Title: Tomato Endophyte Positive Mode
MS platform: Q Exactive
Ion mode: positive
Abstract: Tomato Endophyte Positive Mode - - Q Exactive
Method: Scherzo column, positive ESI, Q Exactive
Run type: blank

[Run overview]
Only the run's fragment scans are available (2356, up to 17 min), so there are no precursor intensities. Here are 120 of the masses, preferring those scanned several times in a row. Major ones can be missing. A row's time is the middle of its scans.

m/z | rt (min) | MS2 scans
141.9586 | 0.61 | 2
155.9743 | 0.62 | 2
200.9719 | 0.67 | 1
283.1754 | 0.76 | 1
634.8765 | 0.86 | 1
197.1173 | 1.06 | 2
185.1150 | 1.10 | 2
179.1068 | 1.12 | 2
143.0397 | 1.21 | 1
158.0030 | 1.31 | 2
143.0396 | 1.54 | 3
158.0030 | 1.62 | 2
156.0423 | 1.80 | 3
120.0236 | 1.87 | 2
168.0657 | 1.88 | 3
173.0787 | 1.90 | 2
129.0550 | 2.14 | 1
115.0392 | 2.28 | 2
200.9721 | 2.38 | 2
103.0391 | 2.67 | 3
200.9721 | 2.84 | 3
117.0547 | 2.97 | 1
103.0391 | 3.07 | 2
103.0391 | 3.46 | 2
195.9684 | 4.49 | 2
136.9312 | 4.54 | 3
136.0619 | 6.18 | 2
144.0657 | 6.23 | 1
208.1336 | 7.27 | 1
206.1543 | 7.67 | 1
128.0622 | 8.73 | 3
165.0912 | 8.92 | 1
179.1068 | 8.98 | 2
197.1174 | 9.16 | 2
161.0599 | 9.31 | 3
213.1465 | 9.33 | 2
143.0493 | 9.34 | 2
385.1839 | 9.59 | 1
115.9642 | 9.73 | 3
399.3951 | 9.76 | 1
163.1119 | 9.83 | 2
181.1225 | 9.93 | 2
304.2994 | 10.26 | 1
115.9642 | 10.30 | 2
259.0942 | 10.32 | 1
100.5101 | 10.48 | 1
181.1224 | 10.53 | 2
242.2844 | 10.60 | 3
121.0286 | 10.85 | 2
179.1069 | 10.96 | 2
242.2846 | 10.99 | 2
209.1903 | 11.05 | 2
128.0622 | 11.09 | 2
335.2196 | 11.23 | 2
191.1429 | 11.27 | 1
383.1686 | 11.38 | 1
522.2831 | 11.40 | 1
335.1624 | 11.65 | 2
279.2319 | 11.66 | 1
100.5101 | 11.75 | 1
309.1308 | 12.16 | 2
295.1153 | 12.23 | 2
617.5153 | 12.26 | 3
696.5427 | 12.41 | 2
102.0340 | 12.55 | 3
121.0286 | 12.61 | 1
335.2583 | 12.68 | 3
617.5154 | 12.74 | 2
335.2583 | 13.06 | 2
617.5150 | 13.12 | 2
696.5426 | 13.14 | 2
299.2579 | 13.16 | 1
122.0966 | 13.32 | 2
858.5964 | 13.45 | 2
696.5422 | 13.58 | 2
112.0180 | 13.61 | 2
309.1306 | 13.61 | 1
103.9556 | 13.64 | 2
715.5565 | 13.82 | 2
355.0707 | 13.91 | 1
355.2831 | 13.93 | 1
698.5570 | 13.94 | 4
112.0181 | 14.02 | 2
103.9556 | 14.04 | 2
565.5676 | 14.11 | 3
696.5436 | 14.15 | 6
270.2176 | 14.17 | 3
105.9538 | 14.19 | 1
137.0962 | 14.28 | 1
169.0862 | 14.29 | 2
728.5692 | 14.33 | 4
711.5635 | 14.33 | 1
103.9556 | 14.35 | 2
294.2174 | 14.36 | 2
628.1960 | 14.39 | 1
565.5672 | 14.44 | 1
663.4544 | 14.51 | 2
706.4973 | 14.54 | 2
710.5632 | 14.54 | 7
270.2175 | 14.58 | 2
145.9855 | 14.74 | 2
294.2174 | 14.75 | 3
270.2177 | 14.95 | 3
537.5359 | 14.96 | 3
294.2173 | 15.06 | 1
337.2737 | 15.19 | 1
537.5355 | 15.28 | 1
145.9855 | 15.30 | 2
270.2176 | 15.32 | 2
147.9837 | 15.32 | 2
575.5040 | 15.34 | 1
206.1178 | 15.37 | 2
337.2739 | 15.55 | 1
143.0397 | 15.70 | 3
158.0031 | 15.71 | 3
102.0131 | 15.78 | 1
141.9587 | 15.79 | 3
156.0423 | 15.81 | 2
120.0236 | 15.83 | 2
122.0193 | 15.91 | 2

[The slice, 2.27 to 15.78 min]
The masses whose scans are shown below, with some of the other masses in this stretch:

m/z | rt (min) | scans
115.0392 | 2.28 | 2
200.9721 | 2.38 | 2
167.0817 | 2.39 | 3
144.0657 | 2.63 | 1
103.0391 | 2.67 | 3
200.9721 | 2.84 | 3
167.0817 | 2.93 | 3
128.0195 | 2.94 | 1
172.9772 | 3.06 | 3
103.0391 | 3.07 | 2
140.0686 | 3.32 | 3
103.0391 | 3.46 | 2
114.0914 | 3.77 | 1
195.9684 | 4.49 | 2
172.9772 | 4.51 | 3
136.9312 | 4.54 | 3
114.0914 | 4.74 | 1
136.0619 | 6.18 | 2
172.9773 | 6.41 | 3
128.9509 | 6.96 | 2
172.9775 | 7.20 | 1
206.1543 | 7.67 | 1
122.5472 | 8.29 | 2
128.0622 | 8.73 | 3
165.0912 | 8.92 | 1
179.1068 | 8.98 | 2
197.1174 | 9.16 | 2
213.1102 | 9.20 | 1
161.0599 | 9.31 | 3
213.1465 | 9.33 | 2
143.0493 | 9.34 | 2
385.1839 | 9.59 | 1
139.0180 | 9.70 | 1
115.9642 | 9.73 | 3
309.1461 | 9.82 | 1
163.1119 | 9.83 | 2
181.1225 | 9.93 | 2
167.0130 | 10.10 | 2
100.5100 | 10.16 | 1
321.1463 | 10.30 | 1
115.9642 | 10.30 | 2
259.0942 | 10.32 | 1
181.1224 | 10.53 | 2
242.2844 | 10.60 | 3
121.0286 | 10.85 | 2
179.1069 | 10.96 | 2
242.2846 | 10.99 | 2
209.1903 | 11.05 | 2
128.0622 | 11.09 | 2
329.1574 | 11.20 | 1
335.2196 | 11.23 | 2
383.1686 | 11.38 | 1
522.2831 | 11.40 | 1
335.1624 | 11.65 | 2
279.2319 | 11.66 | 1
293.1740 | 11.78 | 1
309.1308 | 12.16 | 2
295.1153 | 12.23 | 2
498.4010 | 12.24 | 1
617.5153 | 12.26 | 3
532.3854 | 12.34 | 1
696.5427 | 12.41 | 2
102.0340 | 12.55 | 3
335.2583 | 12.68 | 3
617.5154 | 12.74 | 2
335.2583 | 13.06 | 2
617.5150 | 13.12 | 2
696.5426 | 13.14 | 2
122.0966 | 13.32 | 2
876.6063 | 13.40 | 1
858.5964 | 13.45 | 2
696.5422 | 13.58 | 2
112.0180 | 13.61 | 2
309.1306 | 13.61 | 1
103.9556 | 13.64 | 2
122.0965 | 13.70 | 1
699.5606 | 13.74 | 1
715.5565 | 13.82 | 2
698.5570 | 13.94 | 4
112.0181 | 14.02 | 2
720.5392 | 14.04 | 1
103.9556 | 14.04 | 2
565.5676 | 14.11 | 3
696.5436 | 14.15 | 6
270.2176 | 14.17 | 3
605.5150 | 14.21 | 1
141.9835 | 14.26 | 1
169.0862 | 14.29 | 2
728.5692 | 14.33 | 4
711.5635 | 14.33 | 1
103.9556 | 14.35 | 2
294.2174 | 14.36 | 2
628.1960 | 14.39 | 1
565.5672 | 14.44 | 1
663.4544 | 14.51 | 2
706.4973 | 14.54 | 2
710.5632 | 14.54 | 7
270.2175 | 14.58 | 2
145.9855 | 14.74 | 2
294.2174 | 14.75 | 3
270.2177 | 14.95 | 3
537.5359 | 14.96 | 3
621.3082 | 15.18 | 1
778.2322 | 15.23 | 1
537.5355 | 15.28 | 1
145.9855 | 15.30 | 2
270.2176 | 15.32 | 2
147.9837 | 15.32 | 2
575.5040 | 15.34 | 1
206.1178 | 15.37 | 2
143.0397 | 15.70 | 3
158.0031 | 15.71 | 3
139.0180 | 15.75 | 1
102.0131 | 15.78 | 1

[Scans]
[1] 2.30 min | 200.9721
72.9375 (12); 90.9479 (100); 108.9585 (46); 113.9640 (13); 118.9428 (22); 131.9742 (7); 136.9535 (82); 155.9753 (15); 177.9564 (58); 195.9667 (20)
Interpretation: Likely inorganic or metal-containing ion. (p = 0.80)

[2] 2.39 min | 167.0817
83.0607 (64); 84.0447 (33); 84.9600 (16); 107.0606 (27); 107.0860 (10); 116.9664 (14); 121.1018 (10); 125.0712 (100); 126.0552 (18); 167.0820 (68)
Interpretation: Composition C8H11N2O2+; not identified further. (p = 0.99).
Assigned peaks: 83.0607 C4H7N2+; 84.0447 C4H6NO+; 107.0606 C6H7N2+; 125.0712 C6H9N2O+; 126.0552 C6H8NO2+; 167.0820 C8H11N2O2+ (precursor)

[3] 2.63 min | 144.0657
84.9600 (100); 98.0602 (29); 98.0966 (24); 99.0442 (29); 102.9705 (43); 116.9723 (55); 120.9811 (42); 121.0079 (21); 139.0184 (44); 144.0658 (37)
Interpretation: Composition C6H10NO3+; not identified further. This scan alone may not settle the call. Much of the strong signal is not assigned to this ion.

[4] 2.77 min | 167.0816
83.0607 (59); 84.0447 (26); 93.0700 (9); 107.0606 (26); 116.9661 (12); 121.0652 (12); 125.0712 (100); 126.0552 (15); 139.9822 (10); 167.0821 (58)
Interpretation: Composition C8H11N2O2+; not identified further. (p = 1.00).
Assigned peaks: 83.0607 C4H7N2+; 84.0447 C4H6NO+; 93.0700 C7H9+; 107.0606 C6H7N2+; 125.0712 C6H9N2O+; 126.0552 C6H8NO2+; 167.0821 C8H11N2O2+ (precursor)
Chance of each structure for C8H10N2O2 [M+H]+: N-(5-acetyl-1H-pyrrol-3-yl)acetamide, CC(=O)Nc1c[nH]c(C(C)=O)c1, p=11%; none of these, p=89%

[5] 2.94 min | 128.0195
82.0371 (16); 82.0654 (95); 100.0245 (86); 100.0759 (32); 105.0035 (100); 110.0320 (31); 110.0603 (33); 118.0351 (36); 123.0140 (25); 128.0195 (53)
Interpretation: Probably not a sample metabolite as such: magnesium adduct ion, MgC3H6NO3+. (p = 0.67)

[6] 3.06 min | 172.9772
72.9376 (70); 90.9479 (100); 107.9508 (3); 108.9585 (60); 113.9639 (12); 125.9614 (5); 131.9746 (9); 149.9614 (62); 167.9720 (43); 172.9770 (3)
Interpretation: Likely inorganic or metal-containing ion. (p = 0.80)

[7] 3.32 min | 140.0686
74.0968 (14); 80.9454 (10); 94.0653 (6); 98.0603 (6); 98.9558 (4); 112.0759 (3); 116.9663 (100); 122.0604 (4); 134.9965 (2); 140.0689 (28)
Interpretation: Likely inorganic or metal-containing ion. This scan alone may not settle the call. (p = 0.78)

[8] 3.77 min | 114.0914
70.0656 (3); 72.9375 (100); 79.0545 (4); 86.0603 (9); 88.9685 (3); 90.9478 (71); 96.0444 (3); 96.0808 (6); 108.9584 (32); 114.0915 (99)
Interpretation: Best ion formula, uncertain: C6H12NO+. Much of the strong signal is not assigned to this ion.

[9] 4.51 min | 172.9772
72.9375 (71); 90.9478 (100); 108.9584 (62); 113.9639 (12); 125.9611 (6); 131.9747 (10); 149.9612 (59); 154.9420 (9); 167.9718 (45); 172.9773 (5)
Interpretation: Likely inorganic or metal-containing ion. (p = 0.80)

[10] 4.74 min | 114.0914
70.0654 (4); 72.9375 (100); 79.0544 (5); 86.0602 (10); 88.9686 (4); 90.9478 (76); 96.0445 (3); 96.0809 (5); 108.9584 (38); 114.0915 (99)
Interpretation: Best ion formula, uncertain: C6H12NO+. Much of the strong signal is not assigned to this ion.

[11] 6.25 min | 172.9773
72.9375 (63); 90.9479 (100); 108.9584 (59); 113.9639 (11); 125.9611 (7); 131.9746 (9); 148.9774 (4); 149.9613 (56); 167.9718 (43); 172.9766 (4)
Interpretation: Likely inorganic or metal-containing ion. (p = 0.80)

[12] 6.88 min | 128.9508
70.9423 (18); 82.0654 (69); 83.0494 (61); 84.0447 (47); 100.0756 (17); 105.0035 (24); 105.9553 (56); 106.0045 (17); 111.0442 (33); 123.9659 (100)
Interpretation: No formula scored well. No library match.

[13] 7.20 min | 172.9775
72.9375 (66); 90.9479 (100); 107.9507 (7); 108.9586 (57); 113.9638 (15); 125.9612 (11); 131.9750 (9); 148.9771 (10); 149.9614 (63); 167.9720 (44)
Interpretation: Likely inorganic or metal-containing ion. (p = 0.80)

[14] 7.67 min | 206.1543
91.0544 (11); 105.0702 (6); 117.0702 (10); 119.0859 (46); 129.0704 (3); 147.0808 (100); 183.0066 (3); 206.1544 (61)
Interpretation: Composition C13H20NO+; not identified further. (p = 1.00).
Assigned peaks: 91.0544 C7H7+; 105.0702 C8H9+; 117.0702 C9H9+; 119.0859 C9H11+; 147.0808 C10H11O+; 206.1544 C13H20NO+ (precursor)
Chance of each structure: CC(=O)c1ccc(CC[N+](C)(C)C)cc1 as [M]+ (in silico), p=13%; CCCNC1CCc2c(O)cccc2C1 as [M+H]+, p=13%; none of these, p=74%

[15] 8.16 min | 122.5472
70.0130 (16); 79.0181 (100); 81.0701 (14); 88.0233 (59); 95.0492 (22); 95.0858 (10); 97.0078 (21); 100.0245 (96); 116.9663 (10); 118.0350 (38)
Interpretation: No formula scored well. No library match.

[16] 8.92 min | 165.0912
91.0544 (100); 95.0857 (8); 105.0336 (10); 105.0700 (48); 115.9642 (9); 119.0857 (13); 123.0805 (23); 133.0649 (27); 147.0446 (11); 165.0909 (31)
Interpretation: Ion C10H13O2+, likely [M+H]+ of C10H12O2; structure open. (p = 0.72).
Assigned peaks: 91.0544 C7H7+; 95.0857 C7H11+; 105.0336 C7H5O+; 105.0700 C8H9+; 119.0857 C9H11+; 123.0805 C8H11O+; 133.0649 C9H9O+; 165.0909 C10H13O2+ (precursor)
Chance of each structure for C10H12O2 [M+H]+: Methyl 3-phenylpropionate, COC(=O)CCc1ccccc1, p=27%; none of these, p=73%

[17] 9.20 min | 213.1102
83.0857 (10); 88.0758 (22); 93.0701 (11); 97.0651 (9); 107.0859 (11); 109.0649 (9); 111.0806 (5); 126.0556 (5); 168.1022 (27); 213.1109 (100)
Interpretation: Best ion formula, uncertain: C9H18NaO4+. May be an in-source fragment. (p = 0.78).
Assigned peaks: 83.0857 C6H11+; 93.0701 C7H9+; 97.0651 C6H9O+; 107.0859 C8H11+; 109.0649 C7H9O+; 111.0806 C7H11O+; 213.1109 C9H18NaO4+ (precursor)

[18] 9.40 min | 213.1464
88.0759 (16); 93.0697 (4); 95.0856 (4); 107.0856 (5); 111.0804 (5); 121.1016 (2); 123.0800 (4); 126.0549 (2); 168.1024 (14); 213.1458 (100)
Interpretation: Fragments with one fitting formula: 93.0697 C7H9+. No formula scored well. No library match.

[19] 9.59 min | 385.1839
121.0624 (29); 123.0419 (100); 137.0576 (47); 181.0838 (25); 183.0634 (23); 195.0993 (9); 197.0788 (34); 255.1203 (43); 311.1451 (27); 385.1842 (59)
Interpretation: Best ion formula, uncertain: C17H30NaO8+. (p = 0.60).
Assigned peaks: 121.0624 C6H10NaO+; 123.0419 C5H8NaO2+; 137.0576 C6H10NaO2+; 181.0838 C8H14NaO3+; 183.0634 C7H12NaO4+; 195.0993 C9H16NaO3+; 197.0788 C8H14NaO4+; 255.1203 C11H20NaO5+; 385.1842 C17H30NaO8+ (precursor)

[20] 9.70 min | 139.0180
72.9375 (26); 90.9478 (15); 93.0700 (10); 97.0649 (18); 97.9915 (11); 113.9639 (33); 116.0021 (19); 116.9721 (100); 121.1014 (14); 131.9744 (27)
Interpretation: Likely inorganic or metal-containing ion. (p = 0.80)

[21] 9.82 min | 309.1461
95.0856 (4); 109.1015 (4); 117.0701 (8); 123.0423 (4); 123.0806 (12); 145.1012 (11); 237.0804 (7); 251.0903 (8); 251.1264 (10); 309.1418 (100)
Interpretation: Fragments with one fitting formula: 145.1012 C11H13+, 123.0806 C8H11O+, 117.0701 C9H9+, 109.1015 C8H13+, 95.0856 C7H11+. No formula scored well. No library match.

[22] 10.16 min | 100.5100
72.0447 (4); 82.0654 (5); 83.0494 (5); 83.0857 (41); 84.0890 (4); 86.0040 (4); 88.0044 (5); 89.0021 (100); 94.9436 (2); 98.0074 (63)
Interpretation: No formula scored well. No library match.

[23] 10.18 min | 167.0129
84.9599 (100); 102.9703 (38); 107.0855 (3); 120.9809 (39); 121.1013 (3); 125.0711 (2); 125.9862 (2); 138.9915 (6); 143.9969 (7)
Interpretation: Likely inorganic or metal-containing ion. (p = 0.80)

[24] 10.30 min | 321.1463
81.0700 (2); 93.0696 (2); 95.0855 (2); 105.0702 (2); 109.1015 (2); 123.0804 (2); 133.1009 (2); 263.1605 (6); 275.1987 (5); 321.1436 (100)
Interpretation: Fragments with one fitting formula: 133.1009 C10H13+, 109.1015 C8H13+, 105.0702 C8H9+, 95.0855 C7H11+, 93.0696 C7H9+, 81.0700 C6H9+. No formula scored well. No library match.

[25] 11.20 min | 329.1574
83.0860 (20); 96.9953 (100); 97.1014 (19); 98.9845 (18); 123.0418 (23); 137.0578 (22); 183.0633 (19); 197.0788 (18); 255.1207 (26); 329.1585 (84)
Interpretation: Best ion formula, uncertain: C14H26NaO7+. Another ion of the same compound would help confirm this. (p = 0.72).
Assigned peaks: 83.0860 C6H11+; 97.1014 C7H13+; 123.0418 C5H8NaO2+; 137.0578 C6H10NaO2+; 183.0633 C7H12NaO4+; 197.0788 C8H14NaO4+; 255.1207 C11H20NaO5+; 329.1585 C14H26NaO7+ (precursor)

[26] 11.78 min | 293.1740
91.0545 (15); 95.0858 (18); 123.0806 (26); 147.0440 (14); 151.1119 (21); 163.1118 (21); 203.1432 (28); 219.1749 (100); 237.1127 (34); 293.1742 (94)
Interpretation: Best ion formula, uncertain: C17H25O4+. This scan alone may not settle the call. (p = 0.81).
Assigned peaks: 91.0545 C7H7+; 95.0858 C7H11+; 123.0806 C8H11O+; 147.0440 C9H7O2+; 151.1119 C10H15O+; 163.1118 C11H15O+; 203.1432 C14H19O+; 219.1749 C15H23O+; 237.1127 C13H17O4+; 293.1742 C17H25O4+ (precursor)

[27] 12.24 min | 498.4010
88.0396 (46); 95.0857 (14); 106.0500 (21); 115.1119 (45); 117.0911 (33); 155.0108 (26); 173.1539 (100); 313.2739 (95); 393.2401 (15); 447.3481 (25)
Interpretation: Best ion formula, uncertain: C25H56NO8+. (p = 0.90). Class: Organooxygen compounds. This scan alone may not settle the call.
Assigned peaks: 95.0857 C7H11+; 115.1119 C7H15O+; 117.0911 C6H13O2+; 173.1539 C10H21O2+

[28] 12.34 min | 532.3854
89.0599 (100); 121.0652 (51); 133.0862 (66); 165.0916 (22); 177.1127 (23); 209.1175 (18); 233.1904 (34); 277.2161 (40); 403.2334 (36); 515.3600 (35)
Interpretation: Likely CC(C)(C)CC(C)(C)c1ccc(OCCOCCOCCOCCOCCOCCOCCO)cc1 (C28H50O8, [M+NH4]+). (p = 0.73). Class: Benzene and substituted derivatives.
Assigned peaks: 121.0652 C8H9O+; 165.0916 C10H13O2+; 209.1175 C12H17O3+; 233.1904 C16H25O+; 277.2161 C18H29O2+; 403.2334 C20H35O8+; 515.3600 C28H51O8+
Chance of each structure for C28H50O8 [M+NH4]+: CC(C)(C)CC(C)(C)c1ccc(OCCOCCOCCOCCOCCOCCOCCO)cc1, p=73%; none of these, p=27%

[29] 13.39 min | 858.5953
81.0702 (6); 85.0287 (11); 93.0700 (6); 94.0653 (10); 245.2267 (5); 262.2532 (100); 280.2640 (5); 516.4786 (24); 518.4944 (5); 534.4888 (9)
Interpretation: Tentatively the lipid Hex2Cer 34:3;O2 (C46H83NO13, [M+H]+). (p = 0.67).
Assigned peaks: 81.0702 C6H9+; 85.0287 C4H5O2+; 93.0700 C7H9+; 94.0653 C6H8N+; 245.2267 C18H29+; 262.2532 C18H32N+; 280.2640 C18H34NO+; 516.4786 C34H62NO2+; 518.4944 C34H64NO2+; 534.4888 C34H64NO3+

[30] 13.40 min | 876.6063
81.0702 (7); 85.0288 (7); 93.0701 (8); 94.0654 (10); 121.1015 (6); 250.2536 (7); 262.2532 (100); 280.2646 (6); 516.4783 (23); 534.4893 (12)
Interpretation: Tentatively the lipid Hex2Cer 34:2;O3 (C46H85NO14, [M+H]+). (p = 0.77).
Assigned peaks: 81.0702 C6H9+; 85.0288 C4H5O2+; 93.0701 C7H9+; 94.0654 C6H8N+; 121.1015 C9H13+; 250.2536 C17H32N+; 262.2532 C18H32N+; 280.2646 C18H34NO+; 516.4783 C34H62NO2+; 534.4893 C34H64NO3+

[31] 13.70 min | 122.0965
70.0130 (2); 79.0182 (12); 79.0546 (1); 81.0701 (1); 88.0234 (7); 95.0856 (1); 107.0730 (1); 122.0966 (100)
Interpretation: Best ion formula, uncertain: C8H12N+. This spectrum alone may not be enough to confirm it.

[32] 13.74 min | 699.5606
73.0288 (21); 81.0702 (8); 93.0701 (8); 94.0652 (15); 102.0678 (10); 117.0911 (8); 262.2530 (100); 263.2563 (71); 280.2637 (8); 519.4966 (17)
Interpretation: Probably HexCer 34:2;O2, C40H75NO8, as [M+H]+. What was isolated is the M+1 isotope of that ion. (p = 0.88)

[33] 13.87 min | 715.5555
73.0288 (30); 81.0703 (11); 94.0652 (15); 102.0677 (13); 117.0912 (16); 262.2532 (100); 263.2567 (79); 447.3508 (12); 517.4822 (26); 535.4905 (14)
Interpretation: Tentatively the lipid HexCer 34:2;O3 (C40H75NO9, [M+H]+). What was isolated is the M+1 isotope of that ion. (p = 0.53)

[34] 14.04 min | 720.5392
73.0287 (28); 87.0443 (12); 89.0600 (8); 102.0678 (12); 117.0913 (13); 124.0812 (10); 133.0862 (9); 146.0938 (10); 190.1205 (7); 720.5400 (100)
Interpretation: Probably HexCer 34:2;O2, C40H75NO8, as [M+Na]+. Another ion of the same compound would help confirm this. (p = 0.88).
Assigned peaks: 73.0287 C3H5O2+; 87.0443 C4H7O2+; 117.0913 C6H13O2+; 146.0938 C8H13NNa+; 190.1205 C10H17NNaO+; 720.5400 C40H75NNaO8+ (precursor)

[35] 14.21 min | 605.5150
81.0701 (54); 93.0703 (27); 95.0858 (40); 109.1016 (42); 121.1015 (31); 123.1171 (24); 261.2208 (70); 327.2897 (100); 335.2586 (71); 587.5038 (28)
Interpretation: Ion C38H69O5+, likely [M+H]+ of C38H68O5; structure open. (p = 0.92). Class: Glycerolipids.
Assigned peaks: 81.0701 C6H9+; 93.0703 C7H9+; 95.0858 C7H11+; 109.1016 C8H13+; 121.1015 C9H13+; 123.1171 C9H15+; 261.2208 C18H29O+; 327.2897 C20H39O3+; 335.2586 C21H35O3+; 587.5038 C38H67O4+

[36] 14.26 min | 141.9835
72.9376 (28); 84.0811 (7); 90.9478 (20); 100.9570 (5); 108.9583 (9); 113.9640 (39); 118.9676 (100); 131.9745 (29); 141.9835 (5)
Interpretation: Likely inorganic or metal-containing ion. (p = 0.80)

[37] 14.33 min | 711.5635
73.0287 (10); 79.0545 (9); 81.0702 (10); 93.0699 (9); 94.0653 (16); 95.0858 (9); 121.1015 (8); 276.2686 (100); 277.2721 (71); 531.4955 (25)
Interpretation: Best ion formula, uncertain: C41H76NO8+. What was isolated is the M+1 isotope of that ion. (p = 0.77)

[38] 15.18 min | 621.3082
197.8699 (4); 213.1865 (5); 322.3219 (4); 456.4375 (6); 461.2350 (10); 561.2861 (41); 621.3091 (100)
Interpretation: Ion C37H41N4O5+, likely [M+H]+ of C37H40N4O5; structure open. This scan alone may not settle the call. (p = 0.72).
Assigned peaks: 561.2861 C35H37N4O3+; 621.3091 C37H41N4O5+ (precursor)
Chance of each structure: C=Cc1c(C)c2cc3nc(c4c5[nH]c(cc6nc(cc1[nH]2)C(C)=C6CC)c(C)c5C(=C)C4(O)C(=O)OC)C(CCC(=O)OCC)C3 as [M+H]+, p=27%; C=Cc1c(C)c2cc3nc(c(CC(=O)OC)c4nc(cc5[nH]c(cc1[nH]2)c(C)c5CC)C(C)=C4C(=O)OC)C(CCC(=O)OC)C3C as [M+H-H2O]+, p=6%; none of these, p=67%

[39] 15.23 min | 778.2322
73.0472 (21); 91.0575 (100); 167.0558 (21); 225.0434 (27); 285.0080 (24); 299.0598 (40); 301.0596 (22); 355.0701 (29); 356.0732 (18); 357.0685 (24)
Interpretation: Likely siloxane background ion. (p = 0.95)

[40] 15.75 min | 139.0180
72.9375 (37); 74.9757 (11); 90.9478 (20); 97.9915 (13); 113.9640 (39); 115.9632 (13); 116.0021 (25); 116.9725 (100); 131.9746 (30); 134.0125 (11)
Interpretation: Likely inorganic or metal-containing ion. (p = 0.80)

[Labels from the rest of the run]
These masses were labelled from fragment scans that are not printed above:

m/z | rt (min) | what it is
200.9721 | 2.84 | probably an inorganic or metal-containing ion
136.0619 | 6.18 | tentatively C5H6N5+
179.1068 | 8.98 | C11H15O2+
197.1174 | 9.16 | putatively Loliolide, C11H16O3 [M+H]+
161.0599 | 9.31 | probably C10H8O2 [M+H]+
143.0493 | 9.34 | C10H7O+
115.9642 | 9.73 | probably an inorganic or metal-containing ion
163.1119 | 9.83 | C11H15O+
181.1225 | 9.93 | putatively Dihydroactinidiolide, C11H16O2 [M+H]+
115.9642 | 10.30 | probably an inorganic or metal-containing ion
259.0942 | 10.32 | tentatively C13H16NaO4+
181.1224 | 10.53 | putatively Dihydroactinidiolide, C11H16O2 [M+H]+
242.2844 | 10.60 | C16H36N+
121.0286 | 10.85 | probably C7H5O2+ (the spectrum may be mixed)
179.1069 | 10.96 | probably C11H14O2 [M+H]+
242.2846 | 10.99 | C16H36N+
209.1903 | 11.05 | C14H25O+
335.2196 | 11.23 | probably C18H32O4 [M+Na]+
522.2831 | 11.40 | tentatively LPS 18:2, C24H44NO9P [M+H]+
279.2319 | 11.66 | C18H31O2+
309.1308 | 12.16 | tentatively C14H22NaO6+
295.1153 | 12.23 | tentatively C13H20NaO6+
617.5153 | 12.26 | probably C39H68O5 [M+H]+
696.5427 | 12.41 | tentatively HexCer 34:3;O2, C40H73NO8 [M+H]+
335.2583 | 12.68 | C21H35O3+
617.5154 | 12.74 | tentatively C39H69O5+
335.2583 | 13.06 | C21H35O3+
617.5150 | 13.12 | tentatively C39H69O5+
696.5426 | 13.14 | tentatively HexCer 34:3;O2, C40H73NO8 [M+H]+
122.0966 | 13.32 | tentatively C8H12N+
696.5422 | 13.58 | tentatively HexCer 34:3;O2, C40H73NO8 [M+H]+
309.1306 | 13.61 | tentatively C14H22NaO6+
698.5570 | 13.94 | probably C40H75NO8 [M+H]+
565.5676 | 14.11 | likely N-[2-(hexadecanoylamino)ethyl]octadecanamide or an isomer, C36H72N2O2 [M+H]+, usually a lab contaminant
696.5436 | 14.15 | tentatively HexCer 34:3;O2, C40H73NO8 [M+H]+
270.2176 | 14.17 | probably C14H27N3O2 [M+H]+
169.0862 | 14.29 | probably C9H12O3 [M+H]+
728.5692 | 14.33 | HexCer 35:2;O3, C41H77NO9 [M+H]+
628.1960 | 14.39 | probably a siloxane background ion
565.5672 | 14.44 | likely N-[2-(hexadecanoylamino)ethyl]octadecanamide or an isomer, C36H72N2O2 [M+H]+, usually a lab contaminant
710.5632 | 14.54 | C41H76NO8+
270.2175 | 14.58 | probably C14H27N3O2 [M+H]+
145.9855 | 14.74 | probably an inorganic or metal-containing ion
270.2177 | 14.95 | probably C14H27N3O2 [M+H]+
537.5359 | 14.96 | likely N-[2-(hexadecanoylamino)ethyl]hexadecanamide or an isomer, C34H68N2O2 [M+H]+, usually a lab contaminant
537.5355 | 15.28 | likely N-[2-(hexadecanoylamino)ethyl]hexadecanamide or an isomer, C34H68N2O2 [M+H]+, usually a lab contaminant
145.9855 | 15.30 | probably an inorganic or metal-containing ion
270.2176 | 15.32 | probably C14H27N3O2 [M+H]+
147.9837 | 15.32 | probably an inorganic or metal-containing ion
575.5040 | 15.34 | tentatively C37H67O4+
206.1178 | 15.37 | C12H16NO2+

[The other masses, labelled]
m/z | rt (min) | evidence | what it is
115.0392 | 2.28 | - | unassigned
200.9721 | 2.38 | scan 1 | probably an inorganic or metal-containing ion
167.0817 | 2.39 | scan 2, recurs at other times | C8H11N2O2+ (perhaps background, or a peak's tail)
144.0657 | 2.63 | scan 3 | probably C6H10NO3+ (the spectrum may be mixed)
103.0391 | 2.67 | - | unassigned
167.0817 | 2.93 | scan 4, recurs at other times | C8H11N2O2+ (perhaps background, or a peak's tail)
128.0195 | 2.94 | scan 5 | probably a magnesium adduct ion
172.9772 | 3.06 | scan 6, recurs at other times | probably an inorganic or metal-containing ion (perhaps background, or a peak's tail)
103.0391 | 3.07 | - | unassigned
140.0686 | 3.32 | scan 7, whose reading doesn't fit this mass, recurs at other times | unassigned (perhaps background, or a peak's tail)
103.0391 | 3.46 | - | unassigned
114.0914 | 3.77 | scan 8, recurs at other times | tentatively C6H12NO+ (the spectrum may be mixed) (perhaps background, or a peak's tail)
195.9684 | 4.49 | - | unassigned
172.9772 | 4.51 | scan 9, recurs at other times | probably an inorganic or metal-containing ion (perhaps background, or a peak's tail)
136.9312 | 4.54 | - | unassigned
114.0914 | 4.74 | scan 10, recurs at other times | tentatively C6H12NO+ (the spectrum may be mixed) (perhaps background, or a peak's tail)
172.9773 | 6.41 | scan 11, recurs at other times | probably an inorganic or metal-containing ion (perhaps background, or a peak's tail)
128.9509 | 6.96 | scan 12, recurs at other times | unassigned (perhaps background, or a peak's tail)
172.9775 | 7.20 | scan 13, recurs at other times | probably an inorganic or metal-containing ion (perhaps background, or a peak's tail)
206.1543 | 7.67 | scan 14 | C13H20NO+
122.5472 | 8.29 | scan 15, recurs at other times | unassigned (perhaps background, or a peak's tail)
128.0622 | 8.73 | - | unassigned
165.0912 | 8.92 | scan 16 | probably C10H12O2 [M+H]+
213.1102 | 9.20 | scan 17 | tentatively C9H18NaO4+
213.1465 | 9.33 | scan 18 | unassigned
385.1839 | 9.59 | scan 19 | tentatively C17H30NaO8+
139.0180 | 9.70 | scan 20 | probably an inorganic or metal-containing ion
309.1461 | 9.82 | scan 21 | unassigned
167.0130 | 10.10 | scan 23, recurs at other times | probably an inorganic or metal-containing ion (perhaps background, or a peak's tail)
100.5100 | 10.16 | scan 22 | unassigned
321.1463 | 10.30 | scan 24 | unassigned
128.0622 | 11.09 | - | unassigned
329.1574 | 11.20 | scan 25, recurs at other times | tentatively C14H26NaO7+ (perhaps background, or a peak's tail)
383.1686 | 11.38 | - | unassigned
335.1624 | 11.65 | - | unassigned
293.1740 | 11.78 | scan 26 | tentatively C17H25O4+
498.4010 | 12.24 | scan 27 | tentatively C25H56NO8+
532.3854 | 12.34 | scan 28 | likely CC(C)(C)CC(C)(C)c1ccc(OCCOCCOCCOCCOCCOCCOCCO)cc1, C28H50O8 [M+NH4]+, usually a lab contaminant
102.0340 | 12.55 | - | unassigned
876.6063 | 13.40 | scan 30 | tentatively Hex2Cer 34:2;O3, C46H85NO14 [M+H]+
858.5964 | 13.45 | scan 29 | tentatively Hex2Cer 34:3;O2, C46H83NO13 [M+H]+
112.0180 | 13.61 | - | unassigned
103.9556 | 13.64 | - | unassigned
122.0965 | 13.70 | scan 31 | tentatively C8H12N+
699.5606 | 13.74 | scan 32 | perhaps an isotope peak of C40H76NO8+
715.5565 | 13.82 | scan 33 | perhaps an isotope peak of C40H76NO9+
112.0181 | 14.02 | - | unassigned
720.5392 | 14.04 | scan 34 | likely HexCer 34:2;O2, C40H75NO8 [M+Na]+
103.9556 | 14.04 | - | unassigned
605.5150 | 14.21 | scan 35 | probably C38H68O5 [M+H]+
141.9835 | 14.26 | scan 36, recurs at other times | probably an inorganic or metal-containing ion (perhaps background, or a peak's tail)
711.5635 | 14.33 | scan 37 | perhaps an isotope peak of C41H76NO8+
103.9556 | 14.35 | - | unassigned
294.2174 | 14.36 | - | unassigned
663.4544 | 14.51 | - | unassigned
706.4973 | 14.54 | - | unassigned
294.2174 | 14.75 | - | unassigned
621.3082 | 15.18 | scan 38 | probably C37H40N4O5 [M+H]+
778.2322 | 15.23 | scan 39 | probably a siloxane background ion
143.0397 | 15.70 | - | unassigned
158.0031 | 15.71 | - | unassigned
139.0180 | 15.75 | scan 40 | probably an inorganic or metal-containing ion
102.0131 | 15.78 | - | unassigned